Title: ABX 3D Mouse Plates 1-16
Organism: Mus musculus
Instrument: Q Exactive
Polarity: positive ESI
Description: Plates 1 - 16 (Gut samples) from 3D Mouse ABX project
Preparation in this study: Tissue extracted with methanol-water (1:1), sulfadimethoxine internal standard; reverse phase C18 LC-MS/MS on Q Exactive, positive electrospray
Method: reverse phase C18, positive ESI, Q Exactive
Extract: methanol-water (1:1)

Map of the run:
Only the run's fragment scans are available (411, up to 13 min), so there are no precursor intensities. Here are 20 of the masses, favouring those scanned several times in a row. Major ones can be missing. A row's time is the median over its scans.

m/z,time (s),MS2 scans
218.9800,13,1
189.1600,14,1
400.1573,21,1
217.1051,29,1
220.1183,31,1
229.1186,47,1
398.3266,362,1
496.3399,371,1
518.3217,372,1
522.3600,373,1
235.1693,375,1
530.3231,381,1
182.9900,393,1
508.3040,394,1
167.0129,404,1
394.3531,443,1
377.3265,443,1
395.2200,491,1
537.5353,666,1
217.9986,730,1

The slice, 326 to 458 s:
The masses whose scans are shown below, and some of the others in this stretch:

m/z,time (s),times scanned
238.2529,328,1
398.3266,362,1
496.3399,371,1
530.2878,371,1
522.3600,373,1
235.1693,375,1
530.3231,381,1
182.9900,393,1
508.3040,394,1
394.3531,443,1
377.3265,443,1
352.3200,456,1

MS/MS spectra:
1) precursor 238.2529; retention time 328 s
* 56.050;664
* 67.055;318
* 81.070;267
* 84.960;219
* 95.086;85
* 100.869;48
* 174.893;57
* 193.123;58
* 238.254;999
Composition C16H32N+; not identified further. Confidence 0.99.
Annotated peaks: m/z 56.050 C3H6N+; m/z 67.055 C5H7+; m/z 81.070 C6H9+; m/z 95.086 C7H11+; m/z 238.254 C16H32N+ precursor

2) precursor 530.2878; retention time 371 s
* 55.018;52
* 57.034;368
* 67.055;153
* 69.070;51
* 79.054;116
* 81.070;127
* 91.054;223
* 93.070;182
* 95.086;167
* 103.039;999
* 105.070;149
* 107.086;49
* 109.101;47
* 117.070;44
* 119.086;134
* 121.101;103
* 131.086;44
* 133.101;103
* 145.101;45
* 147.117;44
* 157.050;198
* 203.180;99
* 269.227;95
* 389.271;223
Composition C26H45NO8P+; not identified further. Confidence 0.92.
Annotated peaks: m/z 55.018 C3H3O+; m/z 57.034 C3H5O+; m/z 67.055 C5H7+; m/z 69.070 C5H9+; m/z 79.054 C6H7+; m/z 81.070 C6H9+; m/z 91.054 C7H7+; m/z 93.070 C7H9+; m/z 95.086 C7H11+; m/z 103.039 C4H7O3+; m/z 105.070 C8H9+; m/z 107.086 C8H11+; m/z 109.101 C8H13+; m/z 117.070 C9H9+; m/z 119.086 C9H11+; m/z 121.101 C9H13+; m/z 131.086 C10H11+; m/z 133.101 C10H13+; m/z 145.101 C11H13+; m/z 147.117 C11H15+; m/z 157.050 C7H9O4+; m/z 203.180 C15H23+; m/z 269.227 C20H29+; m/z 389.271 C24H37O4+

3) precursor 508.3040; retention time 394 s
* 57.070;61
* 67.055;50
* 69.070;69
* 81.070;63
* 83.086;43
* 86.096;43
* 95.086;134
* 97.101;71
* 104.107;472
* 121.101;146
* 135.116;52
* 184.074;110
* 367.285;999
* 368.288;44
Composition C24H47NO8P+; not identified further. Confidence 0.98.
Annotated peaks: m/z 57.070 C4H9+; m/z 67.055 C5H7+; m/z 69.070 C5H9+; m/z 81.070 C6H9+; m/z 83.086 C6H11+; m/z 86.096 C5H12N+; m/z 95.086 C7H11+; m/z 97.101 C7H13+; m/z 104.107 C5H14NO+; m/z 121.101 C9H13+; m/z 135.116 C10H15+; m/z 184.074 C5H15NO4P+; m/z 367.285 C22H39O4+

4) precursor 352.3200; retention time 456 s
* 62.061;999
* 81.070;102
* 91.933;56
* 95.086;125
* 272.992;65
N-acylethanolamine; NAE 20:2; C22H41NO2; [M+H]+. Double-bond position and branching are not determined.
Annotated peaks: m/z 62.061 C2H8NO+; m/z 81.070 C6H9+; m/z 95.086 C7H11+

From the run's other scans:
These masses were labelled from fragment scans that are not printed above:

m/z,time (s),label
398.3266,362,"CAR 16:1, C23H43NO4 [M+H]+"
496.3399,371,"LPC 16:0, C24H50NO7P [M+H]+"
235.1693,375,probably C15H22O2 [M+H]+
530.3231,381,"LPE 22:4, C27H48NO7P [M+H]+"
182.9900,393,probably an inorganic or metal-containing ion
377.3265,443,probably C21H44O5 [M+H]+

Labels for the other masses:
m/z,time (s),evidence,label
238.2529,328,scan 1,C16H32N+
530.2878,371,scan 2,C26H45NO8P+
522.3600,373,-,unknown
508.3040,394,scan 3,C24H47NO8P+
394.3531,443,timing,probably [M+NH4]+ of the molecule that gives 377.3265 (C21H44O5)
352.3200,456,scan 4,"NAE 20:2, C22H41NO2 [M+H]+"

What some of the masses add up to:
- At 443 s, 2 masses probably come from one molecule, C21H44O5: 377.3265 [M+H]+ and 394.3531 [M+NH4]+.